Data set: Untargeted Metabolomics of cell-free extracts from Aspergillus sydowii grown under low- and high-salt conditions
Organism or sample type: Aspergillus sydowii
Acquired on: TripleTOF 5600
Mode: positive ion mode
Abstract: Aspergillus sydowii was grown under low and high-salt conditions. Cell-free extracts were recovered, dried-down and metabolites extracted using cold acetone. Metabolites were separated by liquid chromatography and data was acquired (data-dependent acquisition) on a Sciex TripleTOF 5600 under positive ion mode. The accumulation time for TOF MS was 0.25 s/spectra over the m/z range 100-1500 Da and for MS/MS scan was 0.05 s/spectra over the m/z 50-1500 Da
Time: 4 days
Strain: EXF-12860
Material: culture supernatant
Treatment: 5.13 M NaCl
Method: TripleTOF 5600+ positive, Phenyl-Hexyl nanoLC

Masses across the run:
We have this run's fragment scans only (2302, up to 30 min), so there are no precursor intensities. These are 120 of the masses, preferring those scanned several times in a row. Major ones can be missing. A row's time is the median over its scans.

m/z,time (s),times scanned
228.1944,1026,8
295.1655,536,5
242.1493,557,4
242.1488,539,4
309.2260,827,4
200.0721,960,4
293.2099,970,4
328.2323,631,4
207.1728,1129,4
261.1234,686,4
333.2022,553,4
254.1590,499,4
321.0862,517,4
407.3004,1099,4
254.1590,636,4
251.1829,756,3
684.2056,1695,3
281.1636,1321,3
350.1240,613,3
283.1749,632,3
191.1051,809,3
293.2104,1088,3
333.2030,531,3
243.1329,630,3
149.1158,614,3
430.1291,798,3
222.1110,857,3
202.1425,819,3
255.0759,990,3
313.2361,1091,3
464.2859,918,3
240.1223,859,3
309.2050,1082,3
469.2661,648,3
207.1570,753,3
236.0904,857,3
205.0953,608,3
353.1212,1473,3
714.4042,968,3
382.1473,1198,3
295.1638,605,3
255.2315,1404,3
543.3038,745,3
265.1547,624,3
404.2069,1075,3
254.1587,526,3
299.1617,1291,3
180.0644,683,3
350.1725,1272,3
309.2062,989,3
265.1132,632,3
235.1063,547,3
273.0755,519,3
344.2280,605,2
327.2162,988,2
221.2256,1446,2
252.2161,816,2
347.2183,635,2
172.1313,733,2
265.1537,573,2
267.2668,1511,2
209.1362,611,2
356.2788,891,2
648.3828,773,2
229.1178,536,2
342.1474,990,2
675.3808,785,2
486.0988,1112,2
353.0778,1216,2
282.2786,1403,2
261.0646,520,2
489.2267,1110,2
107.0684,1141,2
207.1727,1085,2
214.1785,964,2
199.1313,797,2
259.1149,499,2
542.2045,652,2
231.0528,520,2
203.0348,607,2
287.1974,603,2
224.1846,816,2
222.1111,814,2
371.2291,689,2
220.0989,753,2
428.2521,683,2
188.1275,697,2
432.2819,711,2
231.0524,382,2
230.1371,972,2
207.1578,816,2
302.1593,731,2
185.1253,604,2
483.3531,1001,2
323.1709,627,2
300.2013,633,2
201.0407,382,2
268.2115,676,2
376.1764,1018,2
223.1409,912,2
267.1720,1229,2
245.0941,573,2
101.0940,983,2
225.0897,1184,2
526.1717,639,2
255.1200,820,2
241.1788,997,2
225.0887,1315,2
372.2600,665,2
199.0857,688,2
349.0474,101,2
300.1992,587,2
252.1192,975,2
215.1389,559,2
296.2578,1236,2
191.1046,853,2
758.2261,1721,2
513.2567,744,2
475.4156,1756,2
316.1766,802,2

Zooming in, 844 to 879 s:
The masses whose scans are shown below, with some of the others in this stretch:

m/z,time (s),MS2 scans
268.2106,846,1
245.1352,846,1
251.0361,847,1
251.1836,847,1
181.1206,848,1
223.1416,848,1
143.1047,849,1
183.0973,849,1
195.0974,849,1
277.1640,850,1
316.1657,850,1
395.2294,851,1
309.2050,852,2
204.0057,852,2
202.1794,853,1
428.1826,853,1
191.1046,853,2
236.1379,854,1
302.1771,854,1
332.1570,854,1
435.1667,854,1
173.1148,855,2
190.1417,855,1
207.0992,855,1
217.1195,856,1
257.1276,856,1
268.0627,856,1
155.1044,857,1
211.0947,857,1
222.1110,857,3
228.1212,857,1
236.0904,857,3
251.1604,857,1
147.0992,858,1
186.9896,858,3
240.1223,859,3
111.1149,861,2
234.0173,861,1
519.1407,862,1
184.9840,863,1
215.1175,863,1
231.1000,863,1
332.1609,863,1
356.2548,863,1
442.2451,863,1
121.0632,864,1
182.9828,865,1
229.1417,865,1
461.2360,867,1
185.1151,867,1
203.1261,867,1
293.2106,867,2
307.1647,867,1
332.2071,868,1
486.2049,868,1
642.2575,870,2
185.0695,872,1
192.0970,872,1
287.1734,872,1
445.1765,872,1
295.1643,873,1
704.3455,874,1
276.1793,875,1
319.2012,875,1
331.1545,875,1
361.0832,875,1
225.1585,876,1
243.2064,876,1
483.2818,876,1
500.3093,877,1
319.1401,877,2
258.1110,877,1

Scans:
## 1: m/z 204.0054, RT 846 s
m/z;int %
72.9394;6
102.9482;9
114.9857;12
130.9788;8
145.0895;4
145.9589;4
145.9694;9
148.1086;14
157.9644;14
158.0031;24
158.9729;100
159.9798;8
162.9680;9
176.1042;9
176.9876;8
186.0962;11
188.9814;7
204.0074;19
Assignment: Likely inorganic or metal-containing ion.

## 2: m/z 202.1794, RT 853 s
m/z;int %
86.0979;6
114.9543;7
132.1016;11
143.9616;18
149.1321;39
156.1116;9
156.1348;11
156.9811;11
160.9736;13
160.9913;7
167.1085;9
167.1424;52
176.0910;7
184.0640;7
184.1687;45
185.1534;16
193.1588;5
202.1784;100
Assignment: Ion formula C11H24NO2+; adduct and structure open.
Assigned peaks: 202.1784: C11H24NO2+ (precursor); 185.1534: C11H21O2+ loss of NH3; 184.1687: C11H22NO+ loss of H2O; 167.1424: C11H19O+ loss of H2O + NH3; 149.1321: C11H17+ loss of 2 H2O + NH3; 132.1016: C6H14NO2+ loss of C5H10; 86.0979: C5H12N+

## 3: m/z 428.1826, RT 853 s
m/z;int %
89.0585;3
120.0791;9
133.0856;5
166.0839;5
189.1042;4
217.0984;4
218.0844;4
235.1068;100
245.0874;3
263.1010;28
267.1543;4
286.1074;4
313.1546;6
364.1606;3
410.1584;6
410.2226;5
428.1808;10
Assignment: Tentatively Asp-Phe-Phe, NC(CC(=O)O)C(=O)NC(Cc1ccccc1)C(=O)NC(Cc1ccccc1)C(=O)O or a related isomer (C22H25N3O6, [M+H]+). A better scan would help confirm this.
Assigned peaks: 428.1808: C22H26N3O6+ (precursor); 313.1546: C18H21N2O3+; 263.1010: C13H15N2O4+; 235.1068: C12H15N2O3+

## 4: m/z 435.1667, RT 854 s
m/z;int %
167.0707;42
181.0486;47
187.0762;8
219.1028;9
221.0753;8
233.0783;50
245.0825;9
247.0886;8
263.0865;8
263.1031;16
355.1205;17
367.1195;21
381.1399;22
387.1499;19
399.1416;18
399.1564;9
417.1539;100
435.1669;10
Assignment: Tentatively Ciwujiatone, COc1cc(C(=O)C2COC(c3cc(OC)c(O)c(OC)c3)C2CO)cc(OC)c1O (C22H26O9, [M+H]+). Likely class: Furanoid lignans.
Assigned peaks: 435.1669: C22H27O9+ (precursor); 417.1539: C22H25O8+ loss of H2O; 399.1416: C22H23O7+ loss of 2 H2O; 367.1195: C21H19O6+; 355.1205: C20H19O6+; 245.0825: C14H13O4+; 219.1028: C13H15O3+; 187.0762: C12H11O2+; 181.0486: C9H9O4+; 167.0707: C9H11O3+
Ranked candidates for C22H26O9 [M+H]+: 0.57 Ciwujiatone, COc1cc(C(=O)C2COC(c3cc(OC)c(O)c(OC)c3)C2CO)cc(OC)c1O; 0.43 none of these

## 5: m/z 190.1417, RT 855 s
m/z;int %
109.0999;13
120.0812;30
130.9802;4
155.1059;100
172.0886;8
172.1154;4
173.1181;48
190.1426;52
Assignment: Best ion formula, uncertain: C9H20NO3+.
Assigned peaks: 190.1426: C9H20NO3+ (precursor); 173.1181: C9H17O3+ loss of NH3; 155.1059: C9H15O2+ loss of H2O + NH3; 120.0812: C8H10N+; 109.0999: C8H13+

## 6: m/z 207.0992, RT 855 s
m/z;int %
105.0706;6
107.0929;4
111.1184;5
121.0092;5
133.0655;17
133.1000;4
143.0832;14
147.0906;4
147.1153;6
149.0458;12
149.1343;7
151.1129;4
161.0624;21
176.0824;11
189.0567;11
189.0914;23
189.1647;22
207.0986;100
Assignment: Ion formula C10H16NaO3+; adduct and structure open. Another ion of the same compound would help confirm this.

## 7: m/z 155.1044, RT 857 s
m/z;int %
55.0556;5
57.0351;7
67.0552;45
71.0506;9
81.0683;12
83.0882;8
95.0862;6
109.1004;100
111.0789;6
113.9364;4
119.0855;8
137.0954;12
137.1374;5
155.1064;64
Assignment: Likely formula C9H14O2 ([M+H]+, ion C9H15O2+).
Assigned peaks: 155.1064: C9H15O2+ (precursor); 137.0954: C9H13O+ loss of H2O; 119.0855: C9H11+ loss of 2 H2O; 111.0789: C7H11O+ loss of C2H4O; 109.1004: C8H13+ loss of CH2O2; 95.0862: C7H11+ loss of C2H4O2; 81.0683: C6H9+ loss of C3H6O2; 71.0506: C4H7O+ loss of C5H8O; 67.0552: C5H7+ loss of C4H8O2; 57.0351: C3H5O+ loss of C6H10O; 55.0556: C4H7+
Ranked candidates for C9H14O2 [M+H]+: 0.10 5-pent-1-enyloxolan-2-one, CCCC=CC1CCC(=O)O1; 0.90 none of these

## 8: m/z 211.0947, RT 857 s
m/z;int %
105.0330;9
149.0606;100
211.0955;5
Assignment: [M+H]+ of C11H14O4, probably 2-(2-Hydroxyethoxy)ethyl benzoate, O=C(OCCOCCO)c1ccccc1.
Assigned peaks: 211.0955: C11H15O4+ (precursor); 149.0606: C9H9O2+ (piece *CCOC(=O)c1ccccc1); 105.0330: C7H5O+ benzoyl
Ranked candidates for C11H14O4 [M+H]+: 0.70 2-(2-Hydroxyethoxy)ethyl benzoate, O=C(OCCOCCO)c1ccccc1; 0.30 none of these

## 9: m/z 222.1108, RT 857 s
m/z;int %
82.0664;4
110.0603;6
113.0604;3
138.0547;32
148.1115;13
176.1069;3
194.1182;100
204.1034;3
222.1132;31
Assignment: Likely formula C12H15NO3 ([M+H]+, ion C12H16NO3+).
Assigned peaks: 222.1132: C12H16NO3+ (precursor); 194.1182: C11H16NO2+ loss of CO; 148.1115: C10H14N+ loss of C2H2O3; 138.0547: C7H8NO2+ loss of C5H8O; 110.0603: C6H8NO+; 82.0664: C5H8N+

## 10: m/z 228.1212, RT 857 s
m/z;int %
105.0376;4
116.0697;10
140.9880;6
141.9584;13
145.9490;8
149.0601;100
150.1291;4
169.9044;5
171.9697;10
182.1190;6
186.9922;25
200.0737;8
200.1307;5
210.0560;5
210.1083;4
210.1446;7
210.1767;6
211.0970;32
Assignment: Appears at about the same time as scan 8, and together they fit one molecule, C11H14O4, as [M+H]+ there and [M+NH4]+ here. The ion is then C11H18NO4+.
Assigned peaks: 211.0970: C11H15O4+ loss of NH3; 200.1307: C10H18NO3+ loss of CO; 182.1190: C10H16NO2+ loss of CH2O2; 149.0601: C9H9O2+; 116.0697: C5H10NO2+

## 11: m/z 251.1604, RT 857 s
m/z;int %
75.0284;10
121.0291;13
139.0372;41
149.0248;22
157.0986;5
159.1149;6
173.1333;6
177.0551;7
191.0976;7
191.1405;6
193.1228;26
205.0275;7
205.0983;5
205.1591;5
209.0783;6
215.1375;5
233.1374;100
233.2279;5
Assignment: Likely formula C15H22O3 ([M+H]+, ion C15H23O3+). Some main peaks are unassigned, so the spectrum may be mixed.

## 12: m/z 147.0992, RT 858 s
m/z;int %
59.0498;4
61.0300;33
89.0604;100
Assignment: Best ion formula, uncertain: C7H15O3+.
Assigned peaks: 89.0604: C4H9O2+ loss of C3H6O; 61.0300: C2H5O2+ loss of C5H10O

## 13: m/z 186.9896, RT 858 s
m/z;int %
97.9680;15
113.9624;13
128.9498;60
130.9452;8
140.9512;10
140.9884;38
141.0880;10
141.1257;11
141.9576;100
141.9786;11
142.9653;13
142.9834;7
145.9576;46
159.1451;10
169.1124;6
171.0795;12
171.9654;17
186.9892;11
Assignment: Likely inorganic or metal-containing ion.

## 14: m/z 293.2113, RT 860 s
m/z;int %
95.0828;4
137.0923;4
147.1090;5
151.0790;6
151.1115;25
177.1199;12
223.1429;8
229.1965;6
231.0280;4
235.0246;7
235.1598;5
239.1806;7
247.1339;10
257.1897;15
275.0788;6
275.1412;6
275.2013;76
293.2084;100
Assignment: Likely formula C18H28O3 ([M+H]+, ion C18H29O3+).
Assigned peaks: 293.2084: C18H29O3+ (precursor); 275.2013: C18H27O2+ loss of H2O; 257.1897: C18H25O+ loss of 2 H2O; 239.1806: C18H23+ loss of 3 H2O; 229.1965: C17H25+ loss of CH2O2 + H2O; 151.1115: C10H15O+

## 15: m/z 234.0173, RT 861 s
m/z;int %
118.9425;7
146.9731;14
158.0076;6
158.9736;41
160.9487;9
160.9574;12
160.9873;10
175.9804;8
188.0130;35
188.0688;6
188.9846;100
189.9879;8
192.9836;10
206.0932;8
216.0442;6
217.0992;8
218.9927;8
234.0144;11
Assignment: Likely inorganic or metal-containing ion. A better scan would help confirm this.

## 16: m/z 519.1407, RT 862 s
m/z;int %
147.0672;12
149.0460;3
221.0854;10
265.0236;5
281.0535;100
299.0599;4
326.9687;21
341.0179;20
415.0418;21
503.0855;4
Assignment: Likely siloxane background ion.

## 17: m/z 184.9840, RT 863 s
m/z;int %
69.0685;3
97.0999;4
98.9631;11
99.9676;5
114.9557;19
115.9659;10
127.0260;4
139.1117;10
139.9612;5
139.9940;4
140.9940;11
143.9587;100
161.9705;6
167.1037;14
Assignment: Likely inorganic or metal-containing ion.

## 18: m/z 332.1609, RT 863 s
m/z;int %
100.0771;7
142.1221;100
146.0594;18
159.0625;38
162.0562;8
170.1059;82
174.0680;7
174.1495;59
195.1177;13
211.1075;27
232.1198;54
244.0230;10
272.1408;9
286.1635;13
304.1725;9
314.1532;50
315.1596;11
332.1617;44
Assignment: Best ion formula, uncertain: C17H22N3O4+. A better scan would help confirm this.
Assigned peaks: 332.1617: C17H22N3O4+ (precursor); 314.1532: C17H20N3O3+ loss of H2O; 272.1408: C15H18N3O2+ loss of C2H4O2; 211.1075: C10H15N2O3+; 195.1177: C15H15+; 162.0562: C9H8NO2+; 146.0594: C9H8NO+; 142.1221: C8H16NO+; 100.0771: C5H10NO+

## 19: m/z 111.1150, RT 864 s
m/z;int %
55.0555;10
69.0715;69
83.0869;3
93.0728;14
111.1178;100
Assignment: Best ion formula, uncertain: C8H15+.
Assigned peaks: 111.1178: C8H15+ (precursor); 83.0869: C6H11+ loss of C2H4; 69.0715: C5H9+ loss of C3H6; 55.0555: C4H7+ loss of C4H8

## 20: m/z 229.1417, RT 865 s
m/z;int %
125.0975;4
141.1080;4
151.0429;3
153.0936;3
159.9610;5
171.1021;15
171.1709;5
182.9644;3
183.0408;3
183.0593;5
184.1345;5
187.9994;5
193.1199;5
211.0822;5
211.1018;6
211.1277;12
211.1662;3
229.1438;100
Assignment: Ion formula C12H21O4+; adduct and structure open. A better scan would help confirm this.

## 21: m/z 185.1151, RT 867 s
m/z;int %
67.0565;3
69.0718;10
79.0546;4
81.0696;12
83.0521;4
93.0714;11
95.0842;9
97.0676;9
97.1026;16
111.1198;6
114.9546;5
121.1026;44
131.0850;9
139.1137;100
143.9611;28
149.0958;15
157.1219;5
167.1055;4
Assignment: Ion formula C10H17O3+; adduct and structure open. Likely class: Lactones.
Assigned peaks: 157.1219: C9H17O2+ loss of CO; 149.0958: C10H13O+ loss of 2 H2O; 139.1137: C9H15O+ loss of CH2O2; 131.0850: C10H11+ loss of 3 H2O; 121.1026: C9H13+ loss of CH2O2 + H2O; 97.1026: C7H13+ loss of C3H4O3; 95.0842: C7H11+ loss of C3H6O3; 93.0714: C7H9+ loss of C3H8O3; 81.0696: C6H9+; 79.0546: C6H7+; 69.0718: C5H9+

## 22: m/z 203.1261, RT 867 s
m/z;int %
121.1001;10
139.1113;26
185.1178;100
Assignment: Tentatively Sebacic acid, O=C(O)CCCCCCCCC(=O)O or a related isomer (C10H18O4, [M+H]+). Likely class: Fatty Acyls.
Assigned peaks: 185.1178: C10H17O3+ loss of H2O; 139.1113: C9H15O+ loss of CH2O2 + H2O; 121.1001: C9H13+
Ranked candidates for C10H18O4 [M+H]+: 0.44 Sebacic acid, O=C(O)CCCCCCCCC(=O)O; 0.56 none of these

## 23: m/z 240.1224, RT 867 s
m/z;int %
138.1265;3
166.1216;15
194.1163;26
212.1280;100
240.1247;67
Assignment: Best ion formula, uncertain: C12H18NO4+.
Assigned peaks: 240.1247: C12H18NO4+ (precursor); 212.1280: C11H18NO3+ loss of CO; 194.1163: C11H16NO2+ loss of CH2O2; 166.1216: C10H16NO+ loss of C2H2O3
Ranked candidates for C12H17NO4 [M+H]+: 0.06 CC12CCC(C(=O)N(CC(=O)O)C1=O)C2(C)C; 0.04 CC1(C(=O)O)CC2(C)CC(C)(C1)C(=O)NC2=O; 0.04 CN1C(=O)C2(C)CCC(C(=O)O)(C1=O)C2(C)C; 0.86 none of these

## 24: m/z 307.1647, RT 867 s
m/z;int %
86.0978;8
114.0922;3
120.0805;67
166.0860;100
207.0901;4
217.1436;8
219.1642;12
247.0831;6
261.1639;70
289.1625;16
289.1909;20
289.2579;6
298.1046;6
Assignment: Best ion formula, uncertain: C16H23N2O4+.
Assigned peaks: 207.0901: C14H11N2+; 166.0860: C9H12NO2+; 120.0805: C8H10N+; 86.0978: C5H12N+

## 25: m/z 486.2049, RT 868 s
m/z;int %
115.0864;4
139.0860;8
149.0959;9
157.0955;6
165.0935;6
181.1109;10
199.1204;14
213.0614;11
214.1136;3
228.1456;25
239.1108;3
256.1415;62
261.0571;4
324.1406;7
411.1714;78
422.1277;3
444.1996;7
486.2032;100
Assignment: Likely formula C20H31N5O7S ([M+H]+, ion C20H32N5O7S+). Likely class: Carboxylic acids and derivatives.
Assigned peaks: 486.2032: C20H32N5O7S+ (precursor); 411.1714: C18H27N4O5S+ loss of C2H5NO2; 228.1456: C9H18N5O2+; 213.0614: C7H9N4O4+; 199.1204: C8H15N4O2+; 181.1109: C5H17N4OS+; 165.0935: C7H17O2S+; 149.0959: C10H13O+; 139.0860: C7H11N2O+; 115.0864: C5H11N2O+
Ranked candidates for C20H31N5O7S [M+H]+: 0.15 COc1cc(C)c(S(=O)(=O)NC(N)=NCCCC(NC(C)=O)C(=O)NCC(=O)O)c(C)c1C (in silico); 0.85 none of these

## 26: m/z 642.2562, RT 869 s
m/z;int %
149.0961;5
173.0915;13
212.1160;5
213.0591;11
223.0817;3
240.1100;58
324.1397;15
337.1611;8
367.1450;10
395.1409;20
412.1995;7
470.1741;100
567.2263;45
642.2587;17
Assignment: Likely formula C26H39N7O10S ([M+H]+, ion C26H40N7O10S+). Likely class: Carboxylic acids and derivatives.
Assigned peaks: 642.2587: C26H40N7O10S+ (precursor); 567.2263: C24H35N6O8S+ loss of C2H5NO2; 173.0915: C7H13N2O3+; 149.0961: C10H13O+
Ranked candidates for C26H39N7O10S [M+H]+: 0.16 COc1cc(C)c(S(=O)(=O)NC(N)=NCCCC(NC(=O)N2CCCC2C(=O)NCC(=O)O)C(=O)NCC(=O)O)c(C)c1C (in silico); 0.84 none of these

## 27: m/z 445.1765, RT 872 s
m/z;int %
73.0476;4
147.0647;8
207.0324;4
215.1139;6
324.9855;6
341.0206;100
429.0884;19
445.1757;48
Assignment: Likely siloxane background ion.

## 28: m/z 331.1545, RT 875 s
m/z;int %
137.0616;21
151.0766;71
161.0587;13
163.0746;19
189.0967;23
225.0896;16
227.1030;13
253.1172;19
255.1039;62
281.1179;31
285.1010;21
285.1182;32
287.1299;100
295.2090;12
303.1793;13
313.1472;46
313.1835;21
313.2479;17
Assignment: Likely formula C19H22O5 ([M+H]+, ion C19H23O5+).
Assigned peaks: 313.1472: C19H21O4+ loss of H2O; 287.1299: C17H19O4+ loss of C2H4O; 281.1179: C18H17O3+; 255.1039: C16H15O3+ loss of C3H8O2; 225.0896: C15H13O2+; 163.0746: C10H11O2+; 161.0587: C10H9O2+; 151.0766: C9H11O2+; 137.0616: C8H9O2+
Ranked candidates for C19H22O5 [M+H]+: 0.13 Tetrahydrosappanone A Trimethyl Ether, COc1ccc2c(c1)OCC(Cc1ccc(OC)c(OC)c1)C2O; 0.87 none of these

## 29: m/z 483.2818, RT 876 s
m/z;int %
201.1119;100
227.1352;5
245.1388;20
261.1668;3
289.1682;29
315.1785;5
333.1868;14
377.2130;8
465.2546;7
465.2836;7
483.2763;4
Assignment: Best ion formula, uncertain: C22H43O11+. Another ion of the same compound would help confirm this.
Assigned peaks: 483.2763: C22H43O11+ (precursor); 289.1682: C14H25O6+; 245.1388: C12H21O5+; 201.1119: C10H17O4+

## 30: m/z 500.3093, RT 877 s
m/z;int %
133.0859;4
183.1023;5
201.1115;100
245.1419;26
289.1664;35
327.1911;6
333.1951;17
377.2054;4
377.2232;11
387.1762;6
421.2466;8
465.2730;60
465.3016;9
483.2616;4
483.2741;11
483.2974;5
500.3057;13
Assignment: Best ion formula, uncertain: C22H46NO11+.
Assigned peaks: 500.3057: C22H46NO11+ (precursor); 465.2730: C22H41O10+ loss of H2O + NH3; 421.2466: C20H37O9+; 201.1115: C10H17O4+; 183.1023: C10H15O3+; 133.0859: C6H13O3+

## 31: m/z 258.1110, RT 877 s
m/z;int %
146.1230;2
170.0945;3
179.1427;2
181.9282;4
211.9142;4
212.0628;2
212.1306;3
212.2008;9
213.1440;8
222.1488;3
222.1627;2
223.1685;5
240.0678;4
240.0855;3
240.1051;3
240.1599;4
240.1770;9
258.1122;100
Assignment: Best ion formula, uncertain: C13H17NNaO3+. Another ion of the same compound would help confirm this.

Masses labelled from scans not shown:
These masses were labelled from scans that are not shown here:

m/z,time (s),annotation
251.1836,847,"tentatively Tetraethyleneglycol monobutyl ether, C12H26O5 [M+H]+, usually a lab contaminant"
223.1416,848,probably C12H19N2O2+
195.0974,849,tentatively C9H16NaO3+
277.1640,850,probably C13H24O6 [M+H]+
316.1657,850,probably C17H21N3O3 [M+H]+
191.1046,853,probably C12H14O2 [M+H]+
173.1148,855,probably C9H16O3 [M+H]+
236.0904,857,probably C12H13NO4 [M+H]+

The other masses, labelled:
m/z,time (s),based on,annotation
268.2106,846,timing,"probably [M+NH4]+ of the molecule that gives 251.1836 (tentatively Tetraethyleneglycol monobutyl ether), usually a lab contaminant"
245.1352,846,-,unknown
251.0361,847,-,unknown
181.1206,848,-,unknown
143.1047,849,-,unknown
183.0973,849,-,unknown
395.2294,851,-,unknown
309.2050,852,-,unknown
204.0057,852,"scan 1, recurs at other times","probably an inorganic or metal-containing ion (perhaps background, or a peak's tail)"
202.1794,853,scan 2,C11H24NO2+
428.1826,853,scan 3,"tentatively Asp-Phe-Phe or an isomer, C22H25N3O6 [M+H]+"
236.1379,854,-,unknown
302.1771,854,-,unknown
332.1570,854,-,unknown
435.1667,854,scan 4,"tentatively Ciwujiatone, C22H26O9 [M+H]+"
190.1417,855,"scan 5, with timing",probably [M+NH4]+ of the molecule that gives 173.1148 (C9H16O3)
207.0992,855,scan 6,probably C10H16NaO3+
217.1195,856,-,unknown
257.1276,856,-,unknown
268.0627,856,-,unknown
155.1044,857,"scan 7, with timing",probably [M+H-H2O]+ of the molecule that gives 173.1148 (C9H16O3)
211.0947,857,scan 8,"likely 2-(2-Hydroxyethoxy)ethyl benzoate, C11H14O4 [M+H]+, usually a lab contaminant"
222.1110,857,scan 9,probably C12H15NO3 [M+H]+
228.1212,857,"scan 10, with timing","probably [M+NH4]+ of the molecule that gives 211.0947 (likely 2-(2-Hydroxyethoxy)ethyl benzoate), usually a lab contaminant"
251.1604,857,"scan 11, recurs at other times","probably C15H22O3 [M+H]+ (the spectrum may be mixed) (perhaps background, or a peak's tail)"
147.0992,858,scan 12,tentatively C7H15O3+
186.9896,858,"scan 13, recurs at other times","probably an inorganic or metal-containing ion (perhaps background, or a peak's tail)"
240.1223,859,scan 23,tentatively C12H18NO4+
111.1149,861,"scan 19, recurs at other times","tentatively C8H15+ (perhaps background, or a peak's tail)"
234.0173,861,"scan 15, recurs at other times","probably an inorganic or metal-containing ion (perhaps background, or a peak's tail)"
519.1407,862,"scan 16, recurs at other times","probably a siloxane background ion (perhaps background, or a peak's tail)"
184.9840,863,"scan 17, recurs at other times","probably an inorganic or metal-containing ion (perhaps background, or a peak's tail)"
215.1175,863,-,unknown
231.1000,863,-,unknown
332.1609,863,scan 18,tentatively C17H22N3O4+
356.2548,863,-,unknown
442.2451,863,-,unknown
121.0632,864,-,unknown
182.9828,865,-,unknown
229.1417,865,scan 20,probably C12H21O4+
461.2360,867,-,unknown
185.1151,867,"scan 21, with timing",probably [M+H-H2O]+ of the molecule that gives 203.1261 (tentatively Sebacic acid or an isomer)
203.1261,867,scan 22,"tentatively Sebacic acid or an isomer, C10H18O4 [M+H]+"
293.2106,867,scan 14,probably C18H28O3 [M+H]+
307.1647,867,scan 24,tentatively C16H23N2O4+
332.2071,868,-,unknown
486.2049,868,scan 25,probably C20H31N5O7S [M+H]+
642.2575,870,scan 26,probably C26H39N7O10S [M+H]+
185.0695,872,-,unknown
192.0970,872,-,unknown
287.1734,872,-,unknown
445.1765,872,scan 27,probably a siloxane background ion
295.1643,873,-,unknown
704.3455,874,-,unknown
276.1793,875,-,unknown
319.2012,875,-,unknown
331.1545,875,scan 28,probably C19H22O5 [M+H]+
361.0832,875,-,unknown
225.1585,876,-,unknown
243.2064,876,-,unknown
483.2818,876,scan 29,tentatively C22H43O11+
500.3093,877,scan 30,tentatively C22H46NO11+
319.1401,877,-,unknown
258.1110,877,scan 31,tentatively C13H17NNaO3+

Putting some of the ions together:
- At 847 s, 2 masses probably come from one molecule, tentatively Tetraethyleneglycol monobutyl ether (C12H26O5), usually a lab contaminant: 251.1836 [M+H]+ and 268.2106 [M+NH4]+.
- At 855 s, 3 masses probably come from one molecule, C9H16O3: 173.1148 [M+H]+, 190.1417 [M+NH4]+ and 155.1044 [M+H-H2O]+.
- At 857 s, 2 masses probably come from one molecule, likely 2-(2-Hydroxyethoxy)ethyl benzoate (C11H14O4), usually a lab contaminant: 211.0947 [M+H]+ and 228.1212 [M+NH4]+.
- At 867 s, 2 masses probably come from one molecule, tentatively Sebacic acid or an isomer (C10H18O4): 203.1261 [M+H]+ and 185.1151 [M+H-H2O]+.